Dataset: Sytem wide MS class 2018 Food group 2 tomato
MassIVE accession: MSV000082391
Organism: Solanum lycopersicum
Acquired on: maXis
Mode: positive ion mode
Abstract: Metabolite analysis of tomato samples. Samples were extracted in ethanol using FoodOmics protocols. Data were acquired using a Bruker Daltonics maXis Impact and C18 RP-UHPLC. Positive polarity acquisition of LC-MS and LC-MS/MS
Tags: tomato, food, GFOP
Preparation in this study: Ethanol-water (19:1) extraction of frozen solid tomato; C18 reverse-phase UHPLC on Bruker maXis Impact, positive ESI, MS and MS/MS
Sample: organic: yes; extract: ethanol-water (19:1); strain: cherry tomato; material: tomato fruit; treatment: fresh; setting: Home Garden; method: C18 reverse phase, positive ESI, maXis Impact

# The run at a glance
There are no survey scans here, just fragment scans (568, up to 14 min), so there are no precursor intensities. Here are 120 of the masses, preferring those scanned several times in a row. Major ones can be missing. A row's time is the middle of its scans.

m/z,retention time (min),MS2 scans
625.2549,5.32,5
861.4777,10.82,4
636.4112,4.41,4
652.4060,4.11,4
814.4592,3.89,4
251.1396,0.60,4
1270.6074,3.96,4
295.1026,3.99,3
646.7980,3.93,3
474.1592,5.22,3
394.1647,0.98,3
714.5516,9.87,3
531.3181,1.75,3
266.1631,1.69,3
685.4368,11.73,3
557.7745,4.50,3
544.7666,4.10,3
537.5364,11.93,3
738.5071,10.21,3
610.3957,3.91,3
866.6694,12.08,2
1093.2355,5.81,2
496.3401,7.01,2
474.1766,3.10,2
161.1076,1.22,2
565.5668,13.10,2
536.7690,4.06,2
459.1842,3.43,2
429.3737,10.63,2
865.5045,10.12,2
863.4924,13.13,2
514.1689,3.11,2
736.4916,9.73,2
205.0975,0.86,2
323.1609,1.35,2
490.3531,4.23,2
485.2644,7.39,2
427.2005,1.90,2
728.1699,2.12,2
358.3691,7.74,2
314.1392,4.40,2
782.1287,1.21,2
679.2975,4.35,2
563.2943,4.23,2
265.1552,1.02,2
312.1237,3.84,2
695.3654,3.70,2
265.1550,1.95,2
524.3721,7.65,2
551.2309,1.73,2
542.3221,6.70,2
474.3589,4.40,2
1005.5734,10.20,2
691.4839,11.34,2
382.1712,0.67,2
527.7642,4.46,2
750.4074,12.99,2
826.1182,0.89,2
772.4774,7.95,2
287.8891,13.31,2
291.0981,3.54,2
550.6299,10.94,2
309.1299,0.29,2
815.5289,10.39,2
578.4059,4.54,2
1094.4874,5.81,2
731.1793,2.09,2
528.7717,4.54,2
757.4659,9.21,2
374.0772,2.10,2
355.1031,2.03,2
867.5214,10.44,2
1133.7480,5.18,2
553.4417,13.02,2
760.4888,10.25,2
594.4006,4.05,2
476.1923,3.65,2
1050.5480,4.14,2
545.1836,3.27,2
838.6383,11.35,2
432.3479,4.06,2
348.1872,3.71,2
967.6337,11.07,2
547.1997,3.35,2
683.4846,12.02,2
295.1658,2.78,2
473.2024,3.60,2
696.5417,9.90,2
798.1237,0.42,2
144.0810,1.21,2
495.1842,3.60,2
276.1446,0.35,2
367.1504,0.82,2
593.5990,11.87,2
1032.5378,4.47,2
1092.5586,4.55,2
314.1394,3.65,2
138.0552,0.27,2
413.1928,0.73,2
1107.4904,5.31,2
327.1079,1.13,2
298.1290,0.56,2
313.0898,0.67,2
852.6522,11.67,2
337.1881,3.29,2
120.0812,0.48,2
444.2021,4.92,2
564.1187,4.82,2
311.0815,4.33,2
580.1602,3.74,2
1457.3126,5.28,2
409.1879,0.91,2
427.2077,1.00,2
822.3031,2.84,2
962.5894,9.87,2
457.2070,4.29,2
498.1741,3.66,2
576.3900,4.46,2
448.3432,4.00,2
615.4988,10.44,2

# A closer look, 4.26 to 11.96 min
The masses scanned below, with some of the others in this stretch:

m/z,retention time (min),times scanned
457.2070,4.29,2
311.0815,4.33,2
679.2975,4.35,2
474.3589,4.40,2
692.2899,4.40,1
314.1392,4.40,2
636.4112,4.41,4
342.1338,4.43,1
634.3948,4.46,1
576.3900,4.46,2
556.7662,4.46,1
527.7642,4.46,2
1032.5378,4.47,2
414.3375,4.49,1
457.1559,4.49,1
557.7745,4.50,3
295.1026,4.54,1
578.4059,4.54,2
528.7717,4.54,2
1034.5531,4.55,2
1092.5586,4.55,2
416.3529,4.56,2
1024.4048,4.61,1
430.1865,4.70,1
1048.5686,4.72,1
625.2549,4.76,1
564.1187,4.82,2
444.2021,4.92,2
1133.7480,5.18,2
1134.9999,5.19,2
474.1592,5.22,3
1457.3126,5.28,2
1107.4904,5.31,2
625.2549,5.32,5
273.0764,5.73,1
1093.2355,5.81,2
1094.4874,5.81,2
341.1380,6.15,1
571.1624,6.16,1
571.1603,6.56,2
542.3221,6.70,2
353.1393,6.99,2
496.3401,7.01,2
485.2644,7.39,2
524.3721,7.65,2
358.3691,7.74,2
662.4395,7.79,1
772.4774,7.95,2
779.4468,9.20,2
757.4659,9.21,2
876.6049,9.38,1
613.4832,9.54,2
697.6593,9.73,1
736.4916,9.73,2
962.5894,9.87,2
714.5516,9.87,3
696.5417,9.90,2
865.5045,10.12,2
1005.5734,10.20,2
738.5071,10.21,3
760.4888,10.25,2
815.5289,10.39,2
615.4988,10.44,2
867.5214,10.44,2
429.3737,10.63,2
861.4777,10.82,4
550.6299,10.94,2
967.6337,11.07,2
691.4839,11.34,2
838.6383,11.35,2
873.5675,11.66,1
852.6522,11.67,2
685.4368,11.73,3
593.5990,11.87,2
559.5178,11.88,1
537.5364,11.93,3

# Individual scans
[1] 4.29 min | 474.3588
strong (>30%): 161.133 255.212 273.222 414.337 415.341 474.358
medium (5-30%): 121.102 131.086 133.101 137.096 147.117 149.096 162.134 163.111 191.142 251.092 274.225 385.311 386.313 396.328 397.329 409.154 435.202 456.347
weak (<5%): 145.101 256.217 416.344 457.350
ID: Composition C29H48NO4+; not identified further. Likely class: Steroids and steroid derivatives.
Fragment ions: 474.358: C29H48NO4+ precursor; 456.347: C29H46NO3+ loss of H2O; 414.337: C27H44NO2+ loss of C2H4O2; 396.328: C27H42NO+ loss of C2H6O3; 385.311: C26H41O2+ loss of C3H7NO2; 273.222: C19H29O+; 255.212: C19H27+; 163.111: C11H15O+; 161.133: C12H17+; 149.096: C10H13O+; 147.117: C11H15+; 145.101: C11H13+; 137.096: C9H13O+; 133.101: C10H13+; 131.086: C10H11+; 121.102: C9H13+

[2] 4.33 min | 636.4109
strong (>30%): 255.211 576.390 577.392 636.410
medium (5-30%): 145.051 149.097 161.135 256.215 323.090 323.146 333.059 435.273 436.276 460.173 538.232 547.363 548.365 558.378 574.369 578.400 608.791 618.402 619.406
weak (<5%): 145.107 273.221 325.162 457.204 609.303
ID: Mass differences fit C2H4O2 to 576.390. By mass alone: 149.097 C10H13O+, 145.051 C7H5N4+.

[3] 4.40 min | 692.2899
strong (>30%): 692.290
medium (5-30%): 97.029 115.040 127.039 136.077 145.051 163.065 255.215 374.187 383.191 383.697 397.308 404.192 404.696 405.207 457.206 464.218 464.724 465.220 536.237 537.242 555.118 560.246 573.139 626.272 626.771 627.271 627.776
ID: By mass alone: 145.051 C7H5N4+, 127.039 C6H7O3+.

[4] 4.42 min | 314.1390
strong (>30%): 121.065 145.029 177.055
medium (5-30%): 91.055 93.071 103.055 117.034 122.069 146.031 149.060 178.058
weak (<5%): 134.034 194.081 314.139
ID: Putatively feruloyltyramine (C18H19NO4, [M+H]+): Oc1ccc(C=CC(O)=NCCc2ccc(O)cc2)cc1OC. Compound class: Phenols.
Fragment ions: 314.139: C18H20NO4+ precursor; 194.081: C10H12NO3+ (*N=C(O)C=Cc1ccc(O)c(OC)c1); 177.055: C10H9O3+; 149.060: C9H9O2+ (*C=Cc1ccc(O)c(OC)c1); 145.029: C9H5O2+; 121.065: C8H9O+ (*CCc1ccc(O)cc1); 117.034: C8H5O+; 103.055: C8H7+; 93.071: C7H9+; 91.055: C7H7+ benzyl/tropylium

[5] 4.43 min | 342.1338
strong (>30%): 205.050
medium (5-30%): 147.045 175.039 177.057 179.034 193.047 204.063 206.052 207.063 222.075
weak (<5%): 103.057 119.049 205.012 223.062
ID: Likely O=C1CC(c2ccc(O)cc2)Oc2cc(O)c(C3CCCN3)c(O)c21 (C19H19NO5, [M+H]+). Likely class: Flavonoids.
Fragment ions: 205.050: C11H9O4+; 179.034: C9H7O4+; 177.057: C13H7N+•; 175.039: C10H7O3+; 147.045: C9H7O2+
Candidates for C19H19NO5 [M+H]+, with the chance of each: O=C1CC(c2ccc(O)cc2)Oc2cc(O)c(C3CCCN3)c(O)c21 75%; not listed 25%

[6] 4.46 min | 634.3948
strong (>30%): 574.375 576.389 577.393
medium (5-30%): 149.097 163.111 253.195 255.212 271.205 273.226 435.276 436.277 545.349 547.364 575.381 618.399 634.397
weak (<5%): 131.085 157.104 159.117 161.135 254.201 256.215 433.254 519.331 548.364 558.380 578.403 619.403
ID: Likely formula C35H55NO9 ([M+H]+, ion C35H56NO9+).
Fragment ions: 634.397: C35H56NO9+ precursor; 576.389: C33H54NO7+ loss of C2H2O2; 574.375: C33H52NO7+ loss of C2H4O2; 558.380: C33H52NO6+ loss of C2H4O3; 547.364: C32H51O7+ loss of C3H5NO2; 545.349: C32H49O7+ loss of C3H7NO2; 435.276: C25H39O6+; 255.212: C19H27+; 253.195: C19H25+; 159.117: C12H15+; 149.097: C10H13O+
Candidates for C35H55NO9 [M+H]+, with the chance of each: CC(=O)OC1CC(C)CNC12OC1CC3C4CC=C5CC(OC6OC(CO)C(O)C(O)C6O)CCC5(C)C4CCC3(C)C1C2C (in silico) 15%; not listed 85%

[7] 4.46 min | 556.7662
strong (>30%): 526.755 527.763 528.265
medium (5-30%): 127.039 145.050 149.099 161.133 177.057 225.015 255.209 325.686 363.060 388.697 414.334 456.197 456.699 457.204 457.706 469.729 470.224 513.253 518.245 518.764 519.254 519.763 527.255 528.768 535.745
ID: Mass differences fit CH2O to 526.755. By mass alone: 161.133 C12H17+, 127.039 C6H7O3+.

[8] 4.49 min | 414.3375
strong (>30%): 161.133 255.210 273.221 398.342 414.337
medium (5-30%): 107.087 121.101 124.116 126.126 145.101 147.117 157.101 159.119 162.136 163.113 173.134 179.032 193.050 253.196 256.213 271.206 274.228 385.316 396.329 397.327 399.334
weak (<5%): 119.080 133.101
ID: Composition C27H44NO2+; not identified further. Likely class: Steroids and steroid derivatives. May be an in-source fragment.
Fragment ions: 414.337: C27H44NO2+ precursor; 273.221: C19H29O+; 271.206: C19H27O+; 255.210: C19H27+; 253.196: C19H25+; 173.134: C13H17+; 161.133: C12H17+; 157.101: C12H13+; 147.117: C11H15+; 145.101: C11H13+; 133.101: C10H13+; 121.101: C9H13+

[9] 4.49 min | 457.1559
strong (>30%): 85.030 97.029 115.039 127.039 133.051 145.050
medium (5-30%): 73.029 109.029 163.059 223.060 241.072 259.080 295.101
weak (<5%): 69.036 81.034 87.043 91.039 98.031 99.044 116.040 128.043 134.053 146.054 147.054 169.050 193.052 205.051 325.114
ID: Composition C17H29O14+; not identified further. Likely class: Organooxygen compounds.
Fragment ions: 325.114: C12H21O10+; 241.072: C11H13O6+; 223.060: C11H11O5+; 145.050: C6H9O4+; 133.051: C5H9O4+; 127.039: C6H7O3+; 115.039: C5H7O3+; 109.029: C6H5O2+; 99.044: C5H7O2+; 97.029: C5H5O2+; 85.030: C4H5O2+; 73.029: C3H5O2+

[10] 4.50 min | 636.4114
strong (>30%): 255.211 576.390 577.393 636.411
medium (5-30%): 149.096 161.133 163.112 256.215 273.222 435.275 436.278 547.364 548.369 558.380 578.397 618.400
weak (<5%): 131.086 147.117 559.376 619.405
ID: Likely formula C35H57NO9 ([M+H]+, ion C35H58NO9+). Likely class: Steroids and steroid derivatives.
Fragment ions: 636.411: C35H58NO9+ precursor; 618.400: C35H56NO8+ loss of H2O; 576.390: C33H54NO7+ loss of C2H4O2; 558.380: C33H52NO6+ loss of C2H6O3; 547.364: C32H51O7+ loss of C3H7NO2; 435.275: C25H39O6+; 273.222: C19H29O+; 255.211: C19H27+; 163.112: C11H15O+; 161.133: C12H17+; 149.096: C10H13O+
Candidates for C35H57NO9 [M+H]+, with the chance of each: CC(=O)OC1CC(C)CNC12OC1CC3C4CCC5CC(OC6OC(CO)C(O)C(O)C6O)CCC5(C)C4CCC3(C)C1C2C (in silico) 19%; not listed 81%

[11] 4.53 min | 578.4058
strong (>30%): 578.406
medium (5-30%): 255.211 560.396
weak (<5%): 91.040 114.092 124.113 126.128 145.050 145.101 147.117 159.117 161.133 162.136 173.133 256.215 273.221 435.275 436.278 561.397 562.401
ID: Composition C33H56NO7+; not identified further. Likely class: Steroids and steroid derivatives.
Fragment ions: 578.406: C33H56NO7+ precursor; 560.396: C33H54NO6+ loss of H2O; 435.275: C25H39O6+; 273.221: C19H29O+; 255.211: C19H27+; 173.133: C13H17+; 161.133: C12H17+; 159.117: C12H15+; 147.117: C11H15+; 145.101: C11H13+; 145.050: C6H9O4+; 126.128: C8H16N+; 124.113: C8H14N+; 114.092: C6H12NO+; 91.040: C3H7O3+

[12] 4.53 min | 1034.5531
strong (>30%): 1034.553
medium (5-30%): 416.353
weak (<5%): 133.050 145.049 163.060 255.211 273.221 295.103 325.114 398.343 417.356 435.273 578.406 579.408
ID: C50H83NO21, [M+H]+: Tomatine or an isomer (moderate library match). CC1CCC2(NC1)OC1CC3C4CCC5CC(OC6OC(CO)C(OC7OC(CO)C(O)C(OC8OCC(O)C(O)C8O)C7OC7OC(CO)C(O)C(O)C7O)C(O)C6O)CCC5(C)C4CCC3(C)C1C2C. Class: Lipids and lipid-like molecules > Steroids and steroid derivatives.
Fragment ions: 1034.553: C50H84NO21+ precursor; 578.406: C33H56NO7+; 416.353: C27H46NO2+; 398.343: C27H44NO+; 325.114: C12H21O10+; 295.103: C11H19O9+; 273.221: C19H29O+; 255.211: C19H27+; 163.060: C6H11O5+; 145.049: C6H9O4+; 133.050: C5H9O4+

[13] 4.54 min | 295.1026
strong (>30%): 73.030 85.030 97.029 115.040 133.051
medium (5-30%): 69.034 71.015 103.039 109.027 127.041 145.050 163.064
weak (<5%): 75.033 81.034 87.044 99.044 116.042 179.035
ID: Composition C11H19O9+; not identified further.
Fragment ions: 145.050: C6H9O4+; 133.051: C5H9O4+; 115.040: C5H7O3+; 103.039: C4H7O3+; 97.029: C5H5O2+; 87.044: C4H7O2+; 85.030: C4H5O2+; 81.034: C5H5O+; 69.034: C4H5O+

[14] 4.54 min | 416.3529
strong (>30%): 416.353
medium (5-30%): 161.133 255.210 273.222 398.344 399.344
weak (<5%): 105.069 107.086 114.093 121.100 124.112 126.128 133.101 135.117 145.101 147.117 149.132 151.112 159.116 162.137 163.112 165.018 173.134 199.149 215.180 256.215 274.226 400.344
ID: Level 3: C27H45NO2 | [M+H]+ | Tomatidine or isomer | OC1CCC2(C)C(CCC3C2CCC2(C)C3CC3OC4(CCC(C)CN4)C(C)C32)C1. Belongs to Lipids and lipid-like molecules > Steroids and steroid derivatives.
Fragment ions: 416.353: C27H46NO2+ precursor; 398.344: C27H44NO+ loss of H2O; 273.222: C19H29O+; 161.133: C12H17+; 147.117: C11H15+; 145.101: C11H13+; 135.117: C10H15+; 126.128: C8H16N+; 124.112: C8H14N+; 114.093: C6H12NO+; 107.086: C8H11+

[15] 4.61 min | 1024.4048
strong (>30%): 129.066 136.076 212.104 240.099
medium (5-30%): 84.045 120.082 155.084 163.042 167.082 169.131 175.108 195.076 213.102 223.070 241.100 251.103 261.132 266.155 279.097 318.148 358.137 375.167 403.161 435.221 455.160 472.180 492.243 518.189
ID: By mass alone: 136.076 C8H10NO+, 129.066 C5H9N2O2+, 120.082 C8H10N+.

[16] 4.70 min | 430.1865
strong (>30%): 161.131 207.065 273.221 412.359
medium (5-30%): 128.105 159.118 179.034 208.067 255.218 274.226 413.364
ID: Ion formula probably C23H28NO7+.

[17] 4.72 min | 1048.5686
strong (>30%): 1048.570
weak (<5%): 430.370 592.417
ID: Composition C51H86NO21+; not identified further. Likely class: Steroids and steroid derivatives.
Fragment ions: 1048.570: C51H86NO21+ precursor; 430.370: C28H48NO2+

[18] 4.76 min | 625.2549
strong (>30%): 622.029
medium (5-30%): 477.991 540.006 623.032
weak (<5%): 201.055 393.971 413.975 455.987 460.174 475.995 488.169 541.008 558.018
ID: Ion formula probably C36H37N2O8+. Some main peaks are unassigned, so the spectrum may be mixed.

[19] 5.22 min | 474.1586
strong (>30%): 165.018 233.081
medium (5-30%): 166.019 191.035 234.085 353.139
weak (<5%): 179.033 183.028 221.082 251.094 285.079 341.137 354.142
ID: Ion formula probably C24H28NO7S+.
Fragment ions: 353.139: C21H21O5+; 285.079: C13H17O5S+; 233.081: C13H13O4+; 221.082: C12H13O4+; 191.035: C10H7O4+; 183.028: C8H7O5+; 165.018: C8H5O4+

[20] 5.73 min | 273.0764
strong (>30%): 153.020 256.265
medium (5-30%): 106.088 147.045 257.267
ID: Ion formula probably C15H13O5+. Some main peaks are unassigned, so the spectrum may be mixed.

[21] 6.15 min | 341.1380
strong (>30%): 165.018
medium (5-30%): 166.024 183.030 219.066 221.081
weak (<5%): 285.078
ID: Likely 6-Prenylnaringenin, CC(C)=CCc1c(O)cc2c(c1O)C(=O)CC(c1ccc(O)cc1)O2 or a close isomer (C20H20O5, [M+H]+). Likely class: Flavonoids.
Fragment ions: 221.081: C12H13O4+; 219.066: C12H11O4+; 183.030: C8H7O5+; 165.018: C8H5O4+

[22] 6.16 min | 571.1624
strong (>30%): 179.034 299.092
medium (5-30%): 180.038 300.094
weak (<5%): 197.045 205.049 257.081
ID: Ion formula probably C32H27O10+.
Fragment ions: 299.092: C17H15O5+; 179.034: C9H7O4+

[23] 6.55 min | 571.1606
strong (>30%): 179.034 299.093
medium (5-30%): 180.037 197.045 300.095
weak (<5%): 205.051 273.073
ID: Ion formula probably C32H27O10+.
Fragment ions: 299.093: C17H15O5+; 197.045: C9H9O5+; 179.034: C9H7O4+

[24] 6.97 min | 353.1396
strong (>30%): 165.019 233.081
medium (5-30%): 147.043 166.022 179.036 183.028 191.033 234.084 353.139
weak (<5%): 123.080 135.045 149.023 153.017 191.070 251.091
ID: Likely formula C21H20O5 ([M+H]+, ion C21H21O5+).
Fragment ions: 353.139: C21H21O5+ precursor; 233.081: C13H13O4+; 183.028: C8H7O5+; 165.019: C8H5O4+

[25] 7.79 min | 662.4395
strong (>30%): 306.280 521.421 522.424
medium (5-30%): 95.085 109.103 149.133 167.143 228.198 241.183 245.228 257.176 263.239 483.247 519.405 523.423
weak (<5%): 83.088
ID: Mass differences fit C2H8NO4P to 521.421. By mass alone: 149.133 C11H17+.

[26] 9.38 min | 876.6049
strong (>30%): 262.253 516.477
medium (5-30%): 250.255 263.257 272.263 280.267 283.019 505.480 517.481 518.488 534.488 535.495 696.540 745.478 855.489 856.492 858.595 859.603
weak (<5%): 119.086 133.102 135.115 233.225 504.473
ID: Tentatively the lipid Hex2Cer 34:2;O3 (C46H85NO14, [M+H]+).
Fragment ions: 859.603: C46H85NO13+•; 858.595: C46H84NO13+ loss of H2O; 745.478: C39H69O13+; 534.488: C34H64NO3+; 516.477: C34H62NO2+; 262.253: C18H32N+; 133.102: C10H13+; 119.086: C9H11+

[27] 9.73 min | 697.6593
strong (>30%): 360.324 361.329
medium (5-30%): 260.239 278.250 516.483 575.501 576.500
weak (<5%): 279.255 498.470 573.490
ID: Ion formula probably C44H86N2NaO2+.
Fragment ions: 360.324: C22H43NNaO+

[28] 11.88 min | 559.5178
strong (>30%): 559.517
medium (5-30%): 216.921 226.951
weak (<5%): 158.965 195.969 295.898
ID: Composition C34H68N2NaO2+; not identified further. This ion alone may not settle the call.

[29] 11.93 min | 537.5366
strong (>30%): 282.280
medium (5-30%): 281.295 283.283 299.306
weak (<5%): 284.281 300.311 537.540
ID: Tentatively N-[2-(hexadecanoylamino)ethyl]hexadecanamide, CCCCCCCCCCCCCCCC(=O)NCCNC(=O)CCCCCCCCCCCCCCC or a related isomer (C34H68N2O2, [M+H]+). Likely class: Fatty Acyls.
Fragment ions: 537.540: C34H69N2O2+ precursor; 299.306: C18H39N2O+; 282.280: C18H36NO+; 281.295: C18H37N2+

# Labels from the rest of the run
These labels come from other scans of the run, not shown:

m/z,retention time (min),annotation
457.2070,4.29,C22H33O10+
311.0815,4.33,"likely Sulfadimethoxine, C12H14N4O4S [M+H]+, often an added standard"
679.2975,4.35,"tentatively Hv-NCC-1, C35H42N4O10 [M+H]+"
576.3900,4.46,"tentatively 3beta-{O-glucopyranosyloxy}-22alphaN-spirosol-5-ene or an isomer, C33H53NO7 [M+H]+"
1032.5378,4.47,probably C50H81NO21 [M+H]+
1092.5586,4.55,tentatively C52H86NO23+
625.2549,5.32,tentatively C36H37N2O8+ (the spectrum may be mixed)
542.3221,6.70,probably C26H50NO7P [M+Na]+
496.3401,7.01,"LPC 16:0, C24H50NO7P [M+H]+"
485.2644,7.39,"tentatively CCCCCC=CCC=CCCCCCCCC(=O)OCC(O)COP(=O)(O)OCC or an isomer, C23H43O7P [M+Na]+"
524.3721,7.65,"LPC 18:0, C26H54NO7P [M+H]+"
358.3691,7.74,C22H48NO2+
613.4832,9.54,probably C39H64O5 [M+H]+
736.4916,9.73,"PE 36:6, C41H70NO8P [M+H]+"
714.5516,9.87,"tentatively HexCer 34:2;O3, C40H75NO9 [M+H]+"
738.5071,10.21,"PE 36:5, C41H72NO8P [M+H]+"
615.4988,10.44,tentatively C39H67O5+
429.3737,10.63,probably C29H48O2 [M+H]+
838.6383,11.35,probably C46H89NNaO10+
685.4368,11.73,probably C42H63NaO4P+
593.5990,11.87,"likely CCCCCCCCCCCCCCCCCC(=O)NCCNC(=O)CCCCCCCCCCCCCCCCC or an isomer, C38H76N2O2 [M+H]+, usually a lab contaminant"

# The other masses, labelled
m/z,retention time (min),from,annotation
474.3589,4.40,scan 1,C29H48NO4+
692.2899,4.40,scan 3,unassigned
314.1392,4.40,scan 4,"putatively feruloyltyramine, C18H19NO4 [M+H]+"
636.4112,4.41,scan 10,probably C35H57NO9 [M+H]+
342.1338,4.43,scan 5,"likely O=C1CC(c2ccc(O)cc2)Oc2cc(O)c(C3CCCN3)c(O)c21, C19H19NO5 [M+H]+"
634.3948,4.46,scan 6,probably C35H55NO9 [M+H]+
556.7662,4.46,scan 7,unassigned
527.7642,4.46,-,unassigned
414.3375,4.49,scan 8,C27H44NO2+
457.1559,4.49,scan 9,C17H29O14+
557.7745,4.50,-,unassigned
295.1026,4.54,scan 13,C11H19O9+
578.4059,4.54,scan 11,C33H56NO7+
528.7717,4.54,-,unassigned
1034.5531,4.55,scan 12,"tentatively Tomatine or an isomer, C50H83NO21 [M+H]+"
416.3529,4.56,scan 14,"tentatively Tomatidine or an isomer, C27H45NO2 [M+H]+"
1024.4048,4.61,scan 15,unassigned
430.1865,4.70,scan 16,tentatively C23H28NO7+
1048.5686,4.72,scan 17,C51H86NO21+
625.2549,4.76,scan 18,tentatively C36H37N2O8+ (the spectrum may be mixed)
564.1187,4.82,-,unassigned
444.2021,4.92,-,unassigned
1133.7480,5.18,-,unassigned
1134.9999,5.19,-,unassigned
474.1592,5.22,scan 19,tentatively C24H28NO7S+
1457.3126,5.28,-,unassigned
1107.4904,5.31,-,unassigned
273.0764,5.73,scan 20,tentatively C15H13O5+ (the spectrum may be mixed)
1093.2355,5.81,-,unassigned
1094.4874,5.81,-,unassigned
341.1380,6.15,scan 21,"likely 6-Prenylnaringenin or an isomer, C20H20O5 [M+H]+"
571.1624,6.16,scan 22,tentatively C32H27O10+
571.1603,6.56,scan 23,tentatively C32H27O10+
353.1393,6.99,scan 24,probably C21H20O5 [M+H]+
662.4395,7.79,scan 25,unassigned
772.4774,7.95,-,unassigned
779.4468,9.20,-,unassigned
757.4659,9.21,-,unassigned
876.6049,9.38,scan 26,"tentatively Hex2Cer 34:2;O3, C46H85NO14 [M+H]+"
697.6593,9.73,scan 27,tentatively C44H86N2NaO2+
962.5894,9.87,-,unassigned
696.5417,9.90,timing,probably [M+H-H2O]+ of the molecule that gives 714.5516 (tentatively HexCer 34:2;O3)
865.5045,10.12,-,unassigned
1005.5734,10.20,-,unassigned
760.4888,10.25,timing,probably [M+Na]+ of the molecule that gives 738.5071 (PE 36:5)
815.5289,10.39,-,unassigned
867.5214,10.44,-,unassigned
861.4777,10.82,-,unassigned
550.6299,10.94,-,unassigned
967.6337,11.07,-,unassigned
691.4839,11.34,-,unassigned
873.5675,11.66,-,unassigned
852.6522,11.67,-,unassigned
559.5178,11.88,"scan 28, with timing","probably [M+Na]+ of the molecule that gives 537.5364 (tentatively N-[2-(hexadecanoylamino)ethyl]hexadecanamide or an isomer), usually a lab contaminant"
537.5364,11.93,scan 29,"tentatively N-[2-(hexadecanoylamino)ethyl]hexadecanamide or an isomer, C34H68N2O2 [M+H]+, usually a lab contaminant"

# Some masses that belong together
- At 9.87 min, 2 masses probably come from one molecule, tentatively HexCer 34:2;O3 (C40H75NO9): 714.5516 [M+H]+ and 696.5417 [M+H-H2O]+.
- At 10.21 min, 2 masses probably come from one molecule, PE 36:5 (C41H72NO8P): 738.5071 [M+H]+ and 760.4888 [M+Na]+.
- At 11.93 min, 2 masses probably come from one molecule, tentatively N-[2-(hexadecanoylamino)ethyl]hexadecanamide or an isomer (C34H68N2O2), usually a lab contaminant: 537.5364 [M+H]+ and 559.5178 [M+Na]+.